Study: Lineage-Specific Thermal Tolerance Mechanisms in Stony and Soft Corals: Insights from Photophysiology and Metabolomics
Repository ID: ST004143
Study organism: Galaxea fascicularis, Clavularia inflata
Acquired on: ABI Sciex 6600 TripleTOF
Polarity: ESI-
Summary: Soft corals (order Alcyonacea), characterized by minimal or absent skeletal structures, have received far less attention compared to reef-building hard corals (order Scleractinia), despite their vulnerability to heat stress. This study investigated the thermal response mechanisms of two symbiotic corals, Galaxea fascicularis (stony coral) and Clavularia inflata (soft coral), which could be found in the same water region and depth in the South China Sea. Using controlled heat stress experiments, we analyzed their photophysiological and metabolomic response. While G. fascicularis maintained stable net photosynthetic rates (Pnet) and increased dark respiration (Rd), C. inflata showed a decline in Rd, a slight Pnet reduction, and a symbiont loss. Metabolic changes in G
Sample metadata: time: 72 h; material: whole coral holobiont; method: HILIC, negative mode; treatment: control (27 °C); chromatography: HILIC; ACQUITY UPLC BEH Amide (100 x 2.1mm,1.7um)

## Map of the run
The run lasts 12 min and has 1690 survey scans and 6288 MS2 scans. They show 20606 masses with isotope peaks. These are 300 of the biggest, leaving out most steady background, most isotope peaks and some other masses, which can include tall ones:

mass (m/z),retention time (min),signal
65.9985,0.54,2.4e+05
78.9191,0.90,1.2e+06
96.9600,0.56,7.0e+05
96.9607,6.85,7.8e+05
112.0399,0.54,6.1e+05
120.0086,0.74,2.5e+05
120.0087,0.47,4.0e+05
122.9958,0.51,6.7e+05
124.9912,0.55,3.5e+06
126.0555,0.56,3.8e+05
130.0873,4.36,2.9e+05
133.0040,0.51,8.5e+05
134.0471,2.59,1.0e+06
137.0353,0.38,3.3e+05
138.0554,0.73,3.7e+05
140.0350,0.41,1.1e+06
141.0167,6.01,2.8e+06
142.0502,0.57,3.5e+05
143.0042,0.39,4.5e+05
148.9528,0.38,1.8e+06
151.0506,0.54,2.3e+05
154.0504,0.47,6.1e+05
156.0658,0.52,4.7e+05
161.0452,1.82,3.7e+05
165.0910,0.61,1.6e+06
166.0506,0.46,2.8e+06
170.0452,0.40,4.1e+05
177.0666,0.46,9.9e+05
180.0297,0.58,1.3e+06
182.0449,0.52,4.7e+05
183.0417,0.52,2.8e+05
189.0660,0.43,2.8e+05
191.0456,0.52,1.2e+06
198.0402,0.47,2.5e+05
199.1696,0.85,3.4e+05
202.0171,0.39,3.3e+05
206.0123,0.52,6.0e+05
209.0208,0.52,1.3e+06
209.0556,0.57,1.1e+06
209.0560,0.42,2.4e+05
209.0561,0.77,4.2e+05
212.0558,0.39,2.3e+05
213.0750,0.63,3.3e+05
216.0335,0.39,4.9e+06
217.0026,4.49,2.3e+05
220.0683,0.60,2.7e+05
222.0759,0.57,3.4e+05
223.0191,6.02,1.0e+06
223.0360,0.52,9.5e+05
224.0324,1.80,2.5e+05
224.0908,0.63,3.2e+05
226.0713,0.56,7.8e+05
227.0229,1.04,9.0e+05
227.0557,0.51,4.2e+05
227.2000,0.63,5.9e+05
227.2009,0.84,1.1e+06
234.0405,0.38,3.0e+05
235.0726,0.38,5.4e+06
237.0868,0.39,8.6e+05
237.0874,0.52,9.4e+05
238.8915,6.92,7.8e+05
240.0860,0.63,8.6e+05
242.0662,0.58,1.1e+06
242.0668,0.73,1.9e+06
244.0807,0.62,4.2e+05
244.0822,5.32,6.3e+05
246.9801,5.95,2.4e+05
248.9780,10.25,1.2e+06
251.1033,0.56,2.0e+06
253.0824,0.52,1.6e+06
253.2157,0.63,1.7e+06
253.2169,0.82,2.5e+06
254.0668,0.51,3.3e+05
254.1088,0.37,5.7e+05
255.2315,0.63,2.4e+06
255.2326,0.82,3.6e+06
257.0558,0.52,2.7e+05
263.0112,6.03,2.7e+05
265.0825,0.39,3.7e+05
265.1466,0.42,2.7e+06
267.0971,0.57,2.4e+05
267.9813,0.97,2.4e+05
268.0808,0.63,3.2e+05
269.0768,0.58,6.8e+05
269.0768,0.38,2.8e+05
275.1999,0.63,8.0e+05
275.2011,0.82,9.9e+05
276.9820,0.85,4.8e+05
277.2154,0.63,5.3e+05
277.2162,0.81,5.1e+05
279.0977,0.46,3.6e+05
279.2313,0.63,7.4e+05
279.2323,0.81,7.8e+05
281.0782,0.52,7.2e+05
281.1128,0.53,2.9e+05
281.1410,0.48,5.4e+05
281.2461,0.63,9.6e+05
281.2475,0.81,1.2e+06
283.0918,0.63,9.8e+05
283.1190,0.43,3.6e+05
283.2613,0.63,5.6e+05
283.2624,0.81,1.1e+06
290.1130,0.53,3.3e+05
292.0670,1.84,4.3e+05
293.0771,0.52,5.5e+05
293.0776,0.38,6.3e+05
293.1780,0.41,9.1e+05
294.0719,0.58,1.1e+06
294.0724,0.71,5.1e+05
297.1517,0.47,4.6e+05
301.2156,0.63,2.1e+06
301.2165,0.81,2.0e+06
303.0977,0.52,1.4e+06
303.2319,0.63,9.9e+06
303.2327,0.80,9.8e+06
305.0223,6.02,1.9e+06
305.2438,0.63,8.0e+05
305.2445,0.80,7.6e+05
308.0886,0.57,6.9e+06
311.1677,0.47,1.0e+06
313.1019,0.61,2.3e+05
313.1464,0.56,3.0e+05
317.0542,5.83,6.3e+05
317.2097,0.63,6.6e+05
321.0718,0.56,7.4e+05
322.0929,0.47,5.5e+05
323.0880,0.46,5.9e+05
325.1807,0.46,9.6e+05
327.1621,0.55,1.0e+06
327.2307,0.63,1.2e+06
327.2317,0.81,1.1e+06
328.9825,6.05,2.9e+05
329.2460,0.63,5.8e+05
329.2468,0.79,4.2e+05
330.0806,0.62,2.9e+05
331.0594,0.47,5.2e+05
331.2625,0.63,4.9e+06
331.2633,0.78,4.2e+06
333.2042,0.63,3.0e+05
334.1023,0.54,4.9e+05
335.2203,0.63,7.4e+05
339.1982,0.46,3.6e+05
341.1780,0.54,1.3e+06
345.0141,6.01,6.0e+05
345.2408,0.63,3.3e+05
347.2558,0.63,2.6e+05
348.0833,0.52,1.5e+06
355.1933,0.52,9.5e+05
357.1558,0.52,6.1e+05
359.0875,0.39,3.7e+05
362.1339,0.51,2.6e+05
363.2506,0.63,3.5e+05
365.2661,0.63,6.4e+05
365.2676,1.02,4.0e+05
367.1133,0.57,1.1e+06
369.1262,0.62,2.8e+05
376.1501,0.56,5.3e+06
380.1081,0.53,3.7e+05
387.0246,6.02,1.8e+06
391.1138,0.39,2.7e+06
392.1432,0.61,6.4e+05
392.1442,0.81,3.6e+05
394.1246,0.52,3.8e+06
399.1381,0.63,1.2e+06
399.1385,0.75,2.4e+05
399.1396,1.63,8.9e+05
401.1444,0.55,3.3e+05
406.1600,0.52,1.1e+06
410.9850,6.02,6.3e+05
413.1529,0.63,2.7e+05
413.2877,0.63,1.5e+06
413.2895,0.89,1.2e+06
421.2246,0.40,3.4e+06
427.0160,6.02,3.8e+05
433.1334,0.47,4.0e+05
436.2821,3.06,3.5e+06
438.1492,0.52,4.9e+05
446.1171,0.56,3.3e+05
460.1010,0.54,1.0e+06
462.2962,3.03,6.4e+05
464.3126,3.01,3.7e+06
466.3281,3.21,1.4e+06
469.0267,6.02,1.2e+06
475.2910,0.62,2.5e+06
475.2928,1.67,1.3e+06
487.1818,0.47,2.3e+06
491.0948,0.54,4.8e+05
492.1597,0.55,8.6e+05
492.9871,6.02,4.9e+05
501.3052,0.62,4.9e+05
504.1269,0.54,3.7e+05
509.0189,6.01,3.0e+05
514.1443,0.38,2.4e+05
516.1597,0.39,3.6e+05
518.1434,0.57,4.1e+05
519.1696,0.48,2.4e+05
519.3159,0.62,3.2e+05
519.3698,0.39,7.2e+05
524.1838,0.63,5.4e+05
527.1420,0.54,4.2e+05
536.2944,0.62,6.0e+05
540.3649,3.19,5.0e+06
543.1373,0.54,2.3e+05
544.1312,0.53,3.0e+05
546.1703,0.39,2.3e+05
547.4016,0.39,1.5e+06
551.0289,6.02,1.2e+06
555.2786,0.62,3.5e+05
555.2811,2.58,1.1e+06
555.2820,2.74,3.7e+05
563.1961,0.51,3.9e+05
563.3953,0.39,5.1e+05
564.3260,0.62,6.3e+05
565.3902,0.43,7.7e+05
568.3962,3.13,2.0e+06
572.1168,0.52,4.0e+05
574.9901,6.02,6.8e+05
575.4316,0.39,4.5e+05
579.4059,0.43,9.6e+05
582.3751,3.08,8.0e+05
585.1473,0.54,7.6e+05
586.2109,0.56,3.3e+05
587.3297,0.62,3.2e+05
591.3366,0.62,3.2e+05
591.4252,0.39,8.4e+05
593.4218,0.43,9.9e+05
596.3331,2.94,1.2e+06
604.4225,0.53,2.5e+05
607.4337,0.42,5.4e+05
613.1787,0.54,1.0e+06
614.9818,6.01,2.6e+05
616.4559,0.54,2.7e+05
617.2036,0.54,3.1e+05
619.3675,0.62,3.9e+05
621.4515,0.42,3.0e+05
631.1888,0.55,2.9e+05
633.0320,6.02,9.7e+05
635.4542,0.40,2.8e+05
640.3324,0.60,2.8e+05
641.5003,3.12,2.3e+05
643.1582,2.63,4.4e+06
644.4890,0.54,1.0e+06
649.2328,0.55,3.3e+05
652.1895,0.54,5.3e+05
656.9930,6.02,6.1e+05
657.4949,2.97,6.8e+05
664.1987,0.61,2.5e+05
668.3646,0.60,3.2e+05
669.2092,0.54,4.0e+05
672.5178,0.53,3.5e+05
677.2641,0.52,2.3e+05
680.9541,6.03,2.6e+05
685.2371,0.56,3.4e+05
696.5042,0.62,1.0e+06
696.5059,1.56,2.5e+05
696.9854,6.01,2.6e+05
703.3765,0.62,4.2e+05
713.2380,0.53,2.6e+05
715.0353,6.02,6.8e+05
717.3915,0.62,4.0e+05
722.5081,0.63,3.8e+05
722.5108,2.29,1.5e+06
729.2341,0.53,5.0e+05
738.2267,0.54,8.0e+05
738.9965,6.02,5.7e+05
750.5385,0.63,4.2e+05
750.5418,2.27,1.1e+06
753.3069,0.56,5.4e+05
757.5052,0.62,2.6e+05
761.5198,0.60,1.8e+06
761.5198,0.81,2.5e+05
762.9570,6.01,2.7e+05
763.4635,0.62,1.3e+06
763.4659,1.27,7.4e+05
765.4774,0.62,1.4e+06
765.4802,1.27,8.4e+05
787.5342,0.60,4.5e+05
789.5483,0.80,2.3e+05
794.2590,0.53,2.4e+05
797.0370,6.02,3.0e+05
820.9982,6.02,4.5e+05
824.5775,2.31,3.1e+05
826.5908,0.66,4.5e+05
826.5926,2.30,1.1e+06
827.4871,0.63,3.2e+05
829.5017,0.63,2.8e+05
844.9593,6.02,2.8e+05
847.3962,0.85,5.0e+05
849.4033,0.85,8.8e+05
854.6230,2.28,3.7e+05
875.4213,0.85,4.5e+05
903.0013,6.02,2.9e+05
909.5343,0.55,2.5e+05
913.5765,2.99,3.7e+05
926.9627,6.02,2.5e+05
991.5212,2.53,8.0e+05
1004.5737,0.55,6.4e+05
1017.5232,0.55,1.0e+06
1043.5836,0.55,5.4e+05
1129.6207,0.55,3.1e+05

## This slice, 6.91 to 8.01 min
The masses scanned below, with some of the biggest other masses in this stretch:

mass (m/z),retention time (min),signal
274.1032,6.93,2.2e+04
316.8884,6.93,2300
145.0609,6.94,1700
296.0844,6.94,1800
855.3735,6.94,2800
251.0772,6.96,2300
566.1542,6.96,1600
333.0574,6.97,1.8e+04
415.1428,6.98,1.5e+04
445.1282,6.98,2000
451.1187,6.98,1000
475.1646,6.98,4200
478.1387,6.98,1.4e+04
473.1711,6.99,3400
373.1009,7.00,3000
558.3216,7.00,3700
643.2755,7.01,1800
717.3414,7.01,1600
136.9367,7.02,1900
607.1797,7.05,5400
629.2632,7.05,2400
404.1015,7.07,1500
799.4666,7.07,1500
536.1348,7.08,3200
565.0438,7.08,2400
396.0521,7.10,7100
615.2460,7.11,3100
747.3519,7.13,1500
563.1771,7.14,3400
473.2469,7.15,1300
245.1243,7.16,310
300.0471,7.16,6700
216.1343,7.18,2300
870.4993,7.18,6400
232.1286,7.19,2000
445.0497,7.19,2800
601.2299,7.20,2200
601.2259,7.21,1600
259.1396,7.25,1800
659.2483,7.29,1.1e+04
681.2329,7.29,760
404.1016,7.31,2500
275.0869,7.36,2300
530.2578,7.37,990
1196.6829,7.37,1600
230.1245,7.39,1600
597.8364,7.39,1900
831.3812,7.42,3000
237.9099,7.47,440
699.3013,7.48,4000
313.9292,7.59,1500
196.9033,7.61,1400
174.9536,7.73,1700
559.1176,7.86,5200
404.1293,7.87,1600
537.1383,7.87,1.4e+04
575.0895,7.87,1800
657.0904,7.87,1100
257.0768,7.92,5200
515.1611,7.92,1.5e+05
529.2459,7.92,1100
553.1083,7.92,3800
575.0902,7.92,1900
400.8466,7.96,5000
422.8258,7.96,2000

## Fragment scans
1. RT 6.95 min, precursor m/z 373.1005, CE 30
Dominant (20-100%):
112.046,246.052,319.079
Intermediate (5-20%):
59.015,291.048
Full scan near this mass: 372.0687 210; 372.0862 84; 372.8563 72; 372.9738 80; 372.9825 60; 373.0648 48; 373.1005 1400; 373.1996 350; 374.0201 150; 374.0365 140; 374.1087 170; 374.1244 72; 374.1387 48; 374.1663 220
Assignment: Candidate ion formulas, none certain: C16H22O8P-, score 0.09. By mass alone: 59.015 C2H3O2-.

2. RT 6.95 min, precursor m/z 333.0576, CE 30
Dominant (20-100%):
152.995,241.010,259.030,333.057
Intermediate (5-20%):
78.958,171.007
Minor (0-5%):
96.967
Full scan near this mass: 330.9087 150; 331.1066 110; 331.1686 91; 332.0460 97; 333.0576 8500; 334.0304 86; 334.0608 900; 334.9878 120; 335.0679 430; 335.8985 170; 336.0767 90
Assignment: C9H18O11P-; most likely C9H19O11P as [M-H]-. No structure assigned. (p = 0.99). Likely class: Glycerophospholipids.
Peak formulas, by exact mass: 78.958 O3P- | 152.995 C3H6O5P- (C6H12O6 lost) | 171.007 C3H8O6P- (C6H10O5 lost) | 241.010 C6H10O8P- (C3H8O3 lost) | 333.057 precursor
Chance of each structure for C9H19O11P [M-H]-: Glycerylphosphoinositol, O=P(O)(OCC(O)CO)OC1C(O)C(O)C(O)C(O)C1O (0.49) | O=P(O)(OCC(O)CO)OC1OC(CO)C(O)C(O)C1O (0.07) | O=P(O)(OC(CO)CO)OC1C(O)C(O)C(O)C(O)C1O (in silico) (0.03) | other (0.41)

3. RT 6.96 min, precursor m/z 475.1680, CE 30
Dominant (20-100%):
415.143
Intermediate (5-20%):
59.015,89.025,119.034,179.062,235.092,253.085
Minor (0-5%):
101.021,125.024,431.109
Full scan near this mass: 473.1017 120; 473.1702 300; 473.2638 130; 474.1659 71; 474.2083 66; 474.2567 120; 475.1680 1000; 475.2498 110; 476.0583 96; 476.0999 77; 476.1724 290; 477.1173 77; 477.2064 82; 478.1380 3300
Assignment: C17H31O15-; most likely C15H28O13 as [M+CH3COO]-. No structure assigned. (p = 0.95).
Peak formulas, by exact mass: 59.015 C2H3O2- | 89.025 C3H5O3- | 119.034 C4H7O4- | 253.085 C16H13O3- | 415.143 C15H27O13- (C2H4O2 lost)
Chance of each structure for C15H28O13 [M+CH3COO]-: OCC1OC(OCC(O)COC2OC(CO)C(O)C(O)C2O)C(O)C(O)C1O (0.08) | OCC(O)C(O)C1OC(CO)C(OC2OC(CO)C(O)C(O)C2O)C(O)C1O (0.03) | other (0.89)

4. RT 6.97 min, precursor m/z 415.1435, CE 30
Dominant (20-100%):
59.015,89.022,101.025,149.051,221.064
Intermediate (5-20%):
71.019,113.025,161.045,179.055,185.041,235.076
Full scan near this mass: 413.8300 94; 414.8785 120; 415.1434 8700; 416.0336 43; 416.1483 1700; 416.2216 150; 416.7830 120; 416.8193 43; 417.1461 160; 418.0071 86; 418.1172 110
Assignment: Elutes with scan 3, and the two masses fit one molecule, C15H28O13, as [M+CH3COO]- there and [M-H]- here. So this ion is probably C15H27O13-.
Peak formulas, by exact mass: 59.015 C2H3O2- | 101.025 C4H5O3- | 113.025 C5H5O3- | 161.045 C6H9O5- | 179.055 C6H11O6- | 221.064 C8H13O7- (C7H14O6 lost)

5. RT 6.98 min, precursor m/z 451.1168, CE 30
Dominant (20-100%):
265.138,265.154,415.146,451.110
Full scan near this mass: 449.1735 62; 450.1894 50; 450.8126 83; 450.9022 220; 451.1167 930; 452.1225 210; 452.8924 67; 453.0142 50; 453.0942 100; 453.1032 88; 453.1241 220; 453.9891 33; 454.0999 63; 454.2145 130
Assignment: Appears at about the same time as scan 3, and together they fit one molecule, C15H28O13, as [M+CH3COO]- there and [M+Cl]- here. So this ion is probably C15H28ClO13-.
Peak formulas, by exact mass: 415.146 C15H27O13- (HCl lost)

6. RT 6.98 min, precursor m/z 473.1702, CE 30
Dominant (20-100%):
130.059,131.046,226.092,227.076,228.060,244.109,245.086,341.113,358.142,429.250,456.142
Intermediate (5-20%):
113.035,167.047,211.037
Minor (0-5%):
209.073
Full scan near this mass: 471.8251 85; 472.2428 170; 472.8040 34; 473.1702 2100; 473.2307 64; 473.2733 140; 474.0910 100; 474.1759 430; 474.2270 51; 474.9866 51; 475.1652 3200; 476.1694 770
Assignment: C16H25N8O9-; most likely C16H26N8O9 as [M-H]-. No structure assigned. (p = 0.90).
Peak formulas, by exact mass: 113.035 C4H5N2O2- | 131.046 C4H7N2O3- | 167.047 C7H7N2O3- | 244.109 C13H14N3O2-
Chance of each structure for C16H26N8O9 [M-H]-: NCC(=O)NCC(=O)NC(CC(N)=O)C(=O)NC(CC(N)=O)C(=O)NC(CC(N)=O)C(=O)O (0.08) | NC(=O)CC(N)C(=O)NC(CC(N)=O)C(=O)NC(CC(N)=O)C(=O)NC(CC(N)=O)C(=O)O (in silico) (0.06) | NC(=O)CC(N)C(=O)NCC(=O)NCC(=O)NC(CC(N)=O)C(=O)NC(CC(N)=O)C(=O)O (0.06) | NCC(=O)NCC(=O)NCC(=O)NCC(=O)NCC(=O)NCC(=O)NCC(=O)NCC(=O)O (0.05) | NCC(=O)NCC(=O)NCC(=O)NCC(=O)NC(CC(N)=O)C(=O)NC(CC(N)=O)C(=O)O (0.03) | other (0.72)

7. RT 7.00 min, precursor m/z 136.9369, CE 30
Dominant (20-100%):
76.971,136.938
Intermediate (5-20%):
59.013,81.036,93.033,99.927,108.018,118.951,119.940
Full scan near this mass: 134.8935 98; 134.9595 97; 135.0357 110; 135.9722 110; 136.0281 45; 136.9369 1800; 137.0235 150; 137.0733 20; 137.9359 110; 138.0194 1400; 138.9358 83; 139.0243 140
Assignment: C2HO3S2-; most likely C2H2O3S2 as [M-H]-. No structure assigned. This scan alone may not settle the call. (p = 0.80).
Peak formulas, by exact mass: 76.971 CHO2S- (COS lost) | 136.938 precursor
Chance of each structure for C2H2O3S2 [M-H]-: sulfanylcarbonyloxymethanethioic S-acid, O=C(S)OC(=O)S (0.29) | sulfinyl(sulfinylmethoxy)methane, O=S=COC=S=O (0.04) | other (0.67)

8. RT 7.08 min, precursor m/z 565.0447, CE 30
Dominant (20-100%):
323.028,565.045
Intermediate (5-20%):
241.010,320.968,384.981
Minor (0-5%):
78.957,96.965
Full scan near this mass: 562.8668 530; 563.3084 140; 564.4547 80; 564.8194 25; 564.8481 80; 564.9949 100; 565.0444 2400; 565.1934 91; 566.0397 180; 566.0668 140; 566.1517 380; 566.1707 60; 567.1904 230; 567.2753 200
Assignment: Tentatively Uridine diphosphate glucose, O=c1nc(O)ccn1C1OC(COP(=O)(O)OP(=O)(O)OC2OC(CO)C(O)C(O)C2O)C(O)C1O or a related isomer (C15H24N2O17P2, [M-H]-). (p = 0.59)

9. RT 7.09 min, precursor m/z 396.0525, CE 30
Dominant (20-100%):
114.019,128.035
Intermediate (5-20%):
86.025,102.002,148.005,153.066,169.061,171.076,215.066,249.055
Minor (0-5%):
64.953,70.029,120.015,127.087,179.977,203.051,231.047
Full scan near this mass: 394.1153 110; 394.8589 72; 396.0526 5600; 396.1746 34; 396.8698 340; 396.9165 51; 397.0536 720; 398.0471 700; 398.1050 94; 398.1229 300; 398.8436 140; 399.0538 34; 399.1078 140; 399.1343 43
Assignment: C12H18N3O8S2-; most likely C12H19N3O8S2 as [M-H]-. No structure assigned. (p = 0.99). Likely class: Carboxylic acids and derivatives.
Peak formulas, by exact mass: 70.029 C3H4NO- | 86.025 C3H4NO2- | 102.002 C3H4NOS- | 114.019 C4H4NO3- | 127.087 C6H11N2O- | 128.035 C5H6NO3- | 153.066 C7H9N2O2- | 169.061 C7H9N2O3- | 171.076 C7H11N2O3- | 249.055 C8H13N2O5S- (C4H5NO3S lost)
Chance of each structure for C12H19N3O8S2 [M-H]-: NC(CCC(=O)NC(CSSCC(NC=O)C(=O)O)C(=O)O)C(=O)O (in silico) (0.16) | other (0.84)

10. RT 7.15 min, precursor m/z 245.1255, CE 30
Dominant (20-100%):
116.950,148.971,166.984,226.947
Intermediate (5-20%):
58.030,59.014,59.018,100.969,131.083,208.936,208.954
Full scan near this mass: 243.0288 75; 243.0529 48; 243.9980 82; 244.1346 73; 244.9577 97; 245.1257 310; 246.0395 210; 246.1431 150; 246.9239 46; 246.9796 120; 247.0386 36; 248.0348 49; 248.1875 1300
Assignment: By mass alone: 59.014 C2H3O2-, 58.030 C2H4NO-.

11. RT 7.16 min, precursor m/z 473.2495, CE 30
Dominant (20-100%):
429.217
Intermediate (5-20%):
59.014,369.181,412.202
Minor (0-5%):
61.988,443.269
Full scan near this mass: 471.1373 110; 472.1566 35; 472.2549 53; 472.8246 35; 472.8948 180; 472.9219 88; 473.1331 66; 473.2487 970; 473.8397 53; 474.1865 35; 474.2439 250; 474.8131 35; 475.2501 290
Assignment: Candidate ion formulas, none certain: C22H37N2O9-, score 0.22. By mass alone: 59.014 C2H3O2-.

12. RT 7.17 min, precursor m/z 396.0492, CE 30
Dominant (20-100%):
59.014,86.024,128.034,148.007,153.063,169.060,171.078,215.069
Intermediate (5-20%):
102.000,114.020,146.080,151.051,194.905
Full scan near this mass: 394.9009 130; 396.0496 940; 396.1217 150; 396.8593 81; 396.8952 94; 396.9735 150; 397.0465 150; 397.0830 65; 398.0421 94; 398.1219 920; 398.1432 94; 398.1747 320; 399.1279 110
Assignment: C12H18N3O8S2-; most likely C12H19N3O8S2 as [M-H]-. No structure assigned. (p = 0.97). Likely class: Carboxylic acids and derivatives.
Peak formulas, by exact mass: 59.014 C2H3O2- | 86.024 C3H4NO2- | 114.020 C4H4NO3- | 128.034 C5H6NO3- | 146.080 C6H12NO3- | 148.007 C4H6NO3S- | 151.051 C7H7N2O2- | 169.060 C7H9N2O3- | 171.078 C7H11N2O3-
Chance of each structure for C12H19N3O8S2 [M-H]-: NC(CCC(=O)NC(CSSCC(NC=O)C(=O)O)C(=O)O)C(=O)O (in silico) (0.16) | other (0.84)

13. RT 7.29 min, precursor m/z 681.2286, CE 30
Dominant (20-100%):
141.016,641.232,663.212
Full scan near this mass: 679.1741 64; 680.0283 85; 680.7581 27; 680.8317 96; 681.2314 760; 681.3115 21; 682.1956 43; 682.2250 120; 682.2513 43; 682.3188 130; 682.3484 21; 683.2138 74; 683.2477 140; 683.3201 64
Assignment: C26H38N6NaO14-; most likely C26H40N6O14 as [M+Na-2H]-. No structure assigned. This ion alone may not settle the call. (p = 0.71)

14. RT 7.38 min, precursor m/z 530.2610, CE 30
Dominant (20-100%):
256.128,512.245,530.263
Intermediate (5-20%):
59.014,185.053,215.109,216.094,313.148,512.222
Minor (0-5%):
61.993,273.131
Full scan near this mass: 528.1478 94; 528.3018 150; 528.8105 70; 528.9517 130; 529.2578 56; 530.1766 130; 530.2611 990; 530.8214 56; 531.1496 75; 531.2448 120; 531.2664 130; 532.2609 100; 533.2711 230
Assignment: Candidate ion formulas, none certain: C25H40NO11-, score 0.27. By mass alone: 59.014 C2H3O2-.

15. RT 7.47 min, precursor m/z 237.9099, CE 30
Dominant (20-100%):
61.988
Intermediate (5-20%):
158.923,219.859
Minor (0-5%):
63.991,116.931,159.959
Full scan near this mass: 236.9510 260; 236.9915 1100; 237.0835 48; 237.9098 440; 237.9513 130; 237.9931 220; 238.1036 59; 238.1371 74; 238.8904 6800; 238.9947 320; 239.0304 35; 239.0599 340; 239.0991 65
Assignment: Reads as inorganic or metal-containing ion. This scan alone may not settle the call. (p = 0.74) The spectrum may be mixed.

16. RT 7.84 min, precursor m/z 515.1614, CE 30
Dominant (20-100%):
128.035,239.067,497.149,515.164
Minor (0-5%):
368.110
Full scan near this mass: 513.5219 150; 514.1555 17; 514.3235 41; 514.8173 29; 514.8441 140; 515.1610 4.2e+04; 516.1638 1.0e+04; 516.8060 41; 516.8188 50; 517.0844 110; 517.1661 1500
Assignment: C20H27N4O12-; most likely C20H28N4O12 as [M-H]-. No structure assigned. (p = 0.85).
Peak formulas, by exact mass: 128.035 C5H6NO3- | 239.067 C10H11N2O5- | 368.110 C15H18N3O8- (C5H9NO4 lost) | 497.149 C20H25N4O11- (H2O lost) | 515.164 precursor
Chance of each structure for C20H28N4O12 [M-H]-: O=C(O)CCC(NC(=O)C(CCC(=O)O)NC(=O)C(CCC(=O)O)NC(=O)C1CCC(=O)N1)C(=O)O (in silico) (0.13) | O=C(O)CCC1NC(=O)C(CCC(=O)O)NC(=O)C(CCC(=O)O)NC(=O)C(CCC(=O)O)NC1=O (in silico) (0.07) | other (0.80)

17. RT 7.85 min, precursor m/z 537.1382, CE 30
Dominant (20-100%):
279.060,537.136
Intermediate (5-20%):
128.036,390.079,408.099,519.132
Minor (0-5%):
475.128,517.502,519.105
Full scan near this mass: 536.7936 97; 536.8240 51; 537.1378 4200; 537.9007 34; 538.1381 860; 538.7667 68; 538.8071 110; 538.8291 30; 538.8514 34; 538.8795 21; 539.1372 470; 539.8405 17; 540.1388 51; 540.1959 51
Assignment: Losses from the precursor: H2O to 519.132, C5H7NO3 to 408.099.

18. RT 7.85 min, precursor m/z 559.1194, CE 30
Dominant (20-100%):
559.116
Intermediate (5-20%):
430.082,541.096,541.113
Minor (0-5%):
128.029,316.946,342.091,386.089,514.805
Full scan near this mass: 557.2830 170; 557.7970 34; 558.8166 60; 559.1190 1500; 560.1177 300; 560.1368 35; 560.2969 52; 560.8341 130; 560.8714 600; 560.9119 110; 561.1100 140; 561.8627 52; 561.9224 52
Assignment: Losses from the precursor: H2O to 541.113, C5H7NO3 to 430.082.

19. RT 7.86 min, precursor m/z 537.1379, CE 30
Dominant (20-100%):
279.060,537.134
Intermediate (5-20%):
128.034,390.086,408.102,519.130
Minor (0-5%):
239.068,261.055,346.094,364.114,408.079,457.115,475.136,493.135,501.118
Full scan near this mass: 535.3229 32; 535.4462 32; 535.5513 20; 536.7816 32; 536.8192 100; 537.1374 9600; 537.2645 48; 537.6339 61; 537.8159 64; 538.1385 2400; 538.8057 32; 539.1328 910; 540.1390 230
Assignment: Candidate ion formulas, none certain: C23H25N2O13-, score 0.20; C29H21N4O7-, score 0.10. Losses from the precursor: H2O to 519.130.

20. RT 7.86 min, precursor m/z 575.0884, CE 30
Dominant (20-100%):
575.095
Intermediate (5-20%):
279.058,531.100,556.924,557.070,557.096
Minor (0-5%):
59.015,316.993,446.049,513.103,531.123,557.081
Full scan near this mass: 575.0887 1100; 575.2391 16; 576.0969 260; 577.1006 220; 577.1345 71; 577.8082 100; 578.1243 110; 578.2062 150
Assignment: Losses from the precursor: H2O to 557.081, CO2 to 531.100, C5H7NO3 to 446.049. By mass alone: 59.015 C2H3O2-.

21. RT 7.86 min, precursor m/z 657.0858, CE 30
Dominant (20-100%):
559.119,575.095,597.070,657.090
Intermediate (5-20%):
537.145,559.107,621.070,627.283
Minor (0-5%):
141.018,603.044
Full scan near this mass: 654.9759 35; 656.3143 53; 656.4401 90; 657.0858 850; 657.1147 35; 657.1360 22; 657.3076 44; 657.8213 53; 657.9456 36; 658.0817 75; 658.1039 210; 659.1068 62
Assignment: Losses from the precursor: 2 H2O to 621.070, C2H4O2 to 597.070, H3PO4 to 559.107.

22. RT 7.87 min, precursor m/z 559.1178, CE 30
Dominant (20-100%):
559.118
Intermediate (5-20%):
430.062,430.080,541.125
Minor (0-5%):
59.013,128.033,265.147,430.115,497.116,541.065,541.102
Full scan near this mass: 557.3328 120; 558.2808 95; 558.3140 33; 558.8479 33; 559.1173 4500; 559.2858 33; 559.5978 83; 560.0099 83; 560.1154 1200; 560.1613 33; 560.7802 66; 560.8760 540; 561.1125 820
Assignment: Losses from the precursor: C5H7NO3 to 430.080. By mass alone: 59.013 C2H3O2-.

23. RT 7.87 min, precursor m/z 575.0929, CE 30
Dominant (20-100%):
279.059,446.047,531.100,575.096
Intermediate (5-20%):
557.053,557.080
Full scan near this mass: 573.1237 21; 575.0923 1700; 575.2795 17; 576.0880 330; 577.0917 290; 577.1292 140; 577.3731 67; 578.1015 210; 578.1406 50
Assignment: Candidate ion formulas, none certain: C28H19N2O12-, score 0.12. Losses from the precursor: H2O to 557.080, CO2 to 531.100, C5H7NO3 to 446.047.

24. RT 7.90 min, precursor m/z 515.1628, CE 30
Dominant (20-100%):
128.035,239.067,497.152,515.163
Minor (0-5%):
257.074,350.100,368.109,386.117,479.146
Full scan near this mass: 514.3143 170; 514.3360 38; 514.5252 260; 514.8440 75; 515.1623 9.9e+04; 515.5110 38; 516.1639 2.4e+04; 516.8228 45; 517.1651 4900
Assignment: C20H27N4O12-; most likely C20H28N4O12 as [M-H]-. No structure assigned. (p = 0.85).
Peak formulas, by exact mass: 128.035 C5H6NO3- | 239.067 C10H11N2O5- | 368.109 C15H18N3O8- (C5H9NO4 lost) | 497.152 C20H25N4O11- (H2O lost) | 515.163 precursor
Chance of each structure for C20H28N4O12 [M-H]-: O=C(O)CCC(NC(=O)C(CCC(=O)O)NC(=O)C(CCC(=O)O)NC(=O)C1CCC(=O)N1)C(=O)O (in silico) (0.13) | O=C(O)CCC1NC(=O)C(CCC(=O)O)NC(=O)C(CCC(=O)O)NC(=O)C(CCC(=O)O)NC1=O (in silico) (0.07) | other (0.80)

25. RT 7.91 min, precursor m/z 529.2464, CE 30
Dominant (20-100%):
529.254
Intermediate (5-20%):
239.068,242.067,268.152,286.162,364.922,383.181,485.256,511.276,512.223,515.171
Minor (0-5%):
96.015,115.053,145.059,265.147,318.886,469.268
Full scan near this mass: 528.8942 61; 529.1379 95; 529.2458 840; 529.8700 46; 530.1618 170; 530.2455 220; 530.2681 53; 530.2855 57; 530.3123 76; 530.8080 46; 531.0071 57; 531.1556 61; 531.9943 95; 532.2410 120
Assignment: Losses from the precursor: NH3 to 512.223, CO2 to 485.256.

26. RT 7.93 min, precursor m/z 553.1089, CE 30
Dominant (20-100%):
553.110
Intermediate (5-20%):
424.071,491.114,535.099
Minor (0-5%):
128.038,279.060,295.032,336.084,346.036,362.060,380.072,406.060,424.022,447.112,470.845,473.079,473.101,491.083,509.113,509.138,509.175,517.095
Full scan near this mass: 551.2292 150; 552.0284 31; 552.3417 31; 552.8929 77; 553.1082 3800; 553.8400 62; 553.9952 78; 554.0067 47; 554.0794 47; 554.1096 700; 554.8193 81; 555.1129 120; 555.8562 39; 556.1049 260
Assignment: Candidate ion formulas, none certain: C19H25N2O17-, score 0.11. Losses from the precursor: H2O to 535.099, C5H7NO3 to 424.071.

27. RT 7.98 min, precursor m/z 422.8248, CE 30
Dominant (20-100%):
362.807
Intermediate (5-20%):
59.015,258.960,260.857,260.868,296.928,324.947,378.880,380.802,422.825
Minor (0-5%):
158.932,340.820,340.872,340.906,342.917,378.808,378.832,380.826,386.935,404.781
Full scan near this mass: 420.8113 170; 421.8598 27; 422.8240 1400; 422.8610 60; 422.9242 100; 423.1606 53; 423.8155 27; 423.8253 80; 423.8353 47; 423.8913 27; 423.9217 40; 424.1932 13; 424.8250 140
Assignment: Reads as inorganic or metal-containing ion. This scan alone may not settle the call. (p = 0.77)

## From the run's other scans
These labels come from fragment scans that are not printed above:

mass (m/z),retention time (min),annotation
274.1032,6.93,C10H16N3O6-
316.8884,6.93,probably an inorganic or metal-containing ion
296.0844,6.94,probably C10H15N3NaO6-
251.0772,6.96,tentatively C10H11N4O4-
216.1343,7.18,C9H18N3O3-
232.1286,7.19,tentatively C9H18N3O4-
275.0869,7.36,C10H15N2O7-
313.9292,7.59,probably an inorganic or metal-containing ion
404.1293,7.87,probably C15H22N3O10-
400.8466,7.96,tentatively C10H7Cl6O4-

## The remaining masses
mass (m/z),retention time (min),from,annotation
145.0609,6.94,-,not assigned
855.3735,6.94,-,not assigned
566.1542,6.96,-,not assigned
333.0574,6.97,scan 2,probably C9H19O11P [M-H]-
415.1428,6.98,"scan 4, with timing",probably [M-H]- of the molecule that gives 475.1646 (C15H28O13)
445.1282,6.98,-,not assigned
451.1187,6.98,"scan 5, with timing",probably [M+Cl]- of the molecule that gives 475.1646 (C15H28O13)
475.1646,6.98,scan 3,probably C15H28O13 [M+CH3COO]-
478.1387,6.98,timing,probably [M+NO3]- of the molecule that gives 475.1646 (C15H28O13)
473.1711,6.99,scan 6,probably C16H26N8O9 [M-H]-
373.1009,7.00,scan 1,not assigned
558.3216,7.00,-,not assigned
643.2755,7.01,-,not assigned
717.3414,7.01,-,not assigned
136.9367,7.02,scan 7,probably C2H2O3S2 [M-H]-
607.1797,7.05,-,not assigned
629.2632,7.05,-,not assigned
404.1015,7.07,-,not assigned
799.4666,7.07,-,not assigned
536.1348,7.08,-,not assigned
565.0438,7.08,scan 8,"tentatively Uridine diphosphate glucose or an isomer, C15H24N2O17P2 [M-H]-"
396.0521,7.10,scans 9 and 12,probably C12H19N3O8S2 [M-H]-
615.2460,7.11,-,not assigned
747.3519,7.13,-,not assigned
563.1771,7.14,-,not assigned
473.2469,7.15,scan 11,not assigned
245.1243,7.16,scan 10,not assigned
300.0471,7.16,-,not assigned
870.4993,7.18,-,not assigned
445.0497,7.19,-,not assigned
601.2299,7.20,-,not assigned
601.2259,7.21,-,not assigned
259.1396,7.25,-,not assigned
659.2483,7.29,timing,probably [M-H]- of the molecule that gives 681.2329 (C26H40N6O14)
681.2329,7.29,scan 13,probably C26H40N6O14 [M+Na-2H]-
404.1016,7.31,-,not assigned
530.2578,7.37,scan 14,not assigned
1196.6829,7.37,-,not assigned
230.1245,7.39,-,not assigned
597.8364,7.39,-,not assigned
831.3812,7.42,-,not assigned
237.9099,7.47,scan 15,probably an inorganic or metal-containing ion
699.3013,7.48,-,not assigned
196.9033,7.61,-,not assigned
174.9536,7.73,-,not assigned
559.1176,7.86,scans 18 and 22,not assigned
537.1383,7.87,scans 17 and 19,not assigned
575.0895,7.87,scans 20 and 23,not assigned
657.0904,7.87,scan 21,not assigned
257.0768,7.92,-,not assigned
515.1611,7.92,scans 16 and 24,probably C20H28N4O12 [M-H]-
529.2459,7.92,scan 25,not assigned
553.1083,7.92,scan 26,not assigned
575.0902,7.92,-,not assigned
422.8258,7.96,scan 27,probably an inorganic or metal-containing ion

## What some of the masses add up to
- At 6.98 min, 4 masses probably come from one molecule, C15H28O13: 475.1646 [M+CH3COO]-, 415.1428 [M-H]-, 451.1187 [M+Cl]- and 478.1387 [M+NO3]-.
- At 7.29 min, 2 masses probably come from one molecule, C26H40N6O14: 681.2329 [M+Na-2H]- and 659.2483 [M-H]-.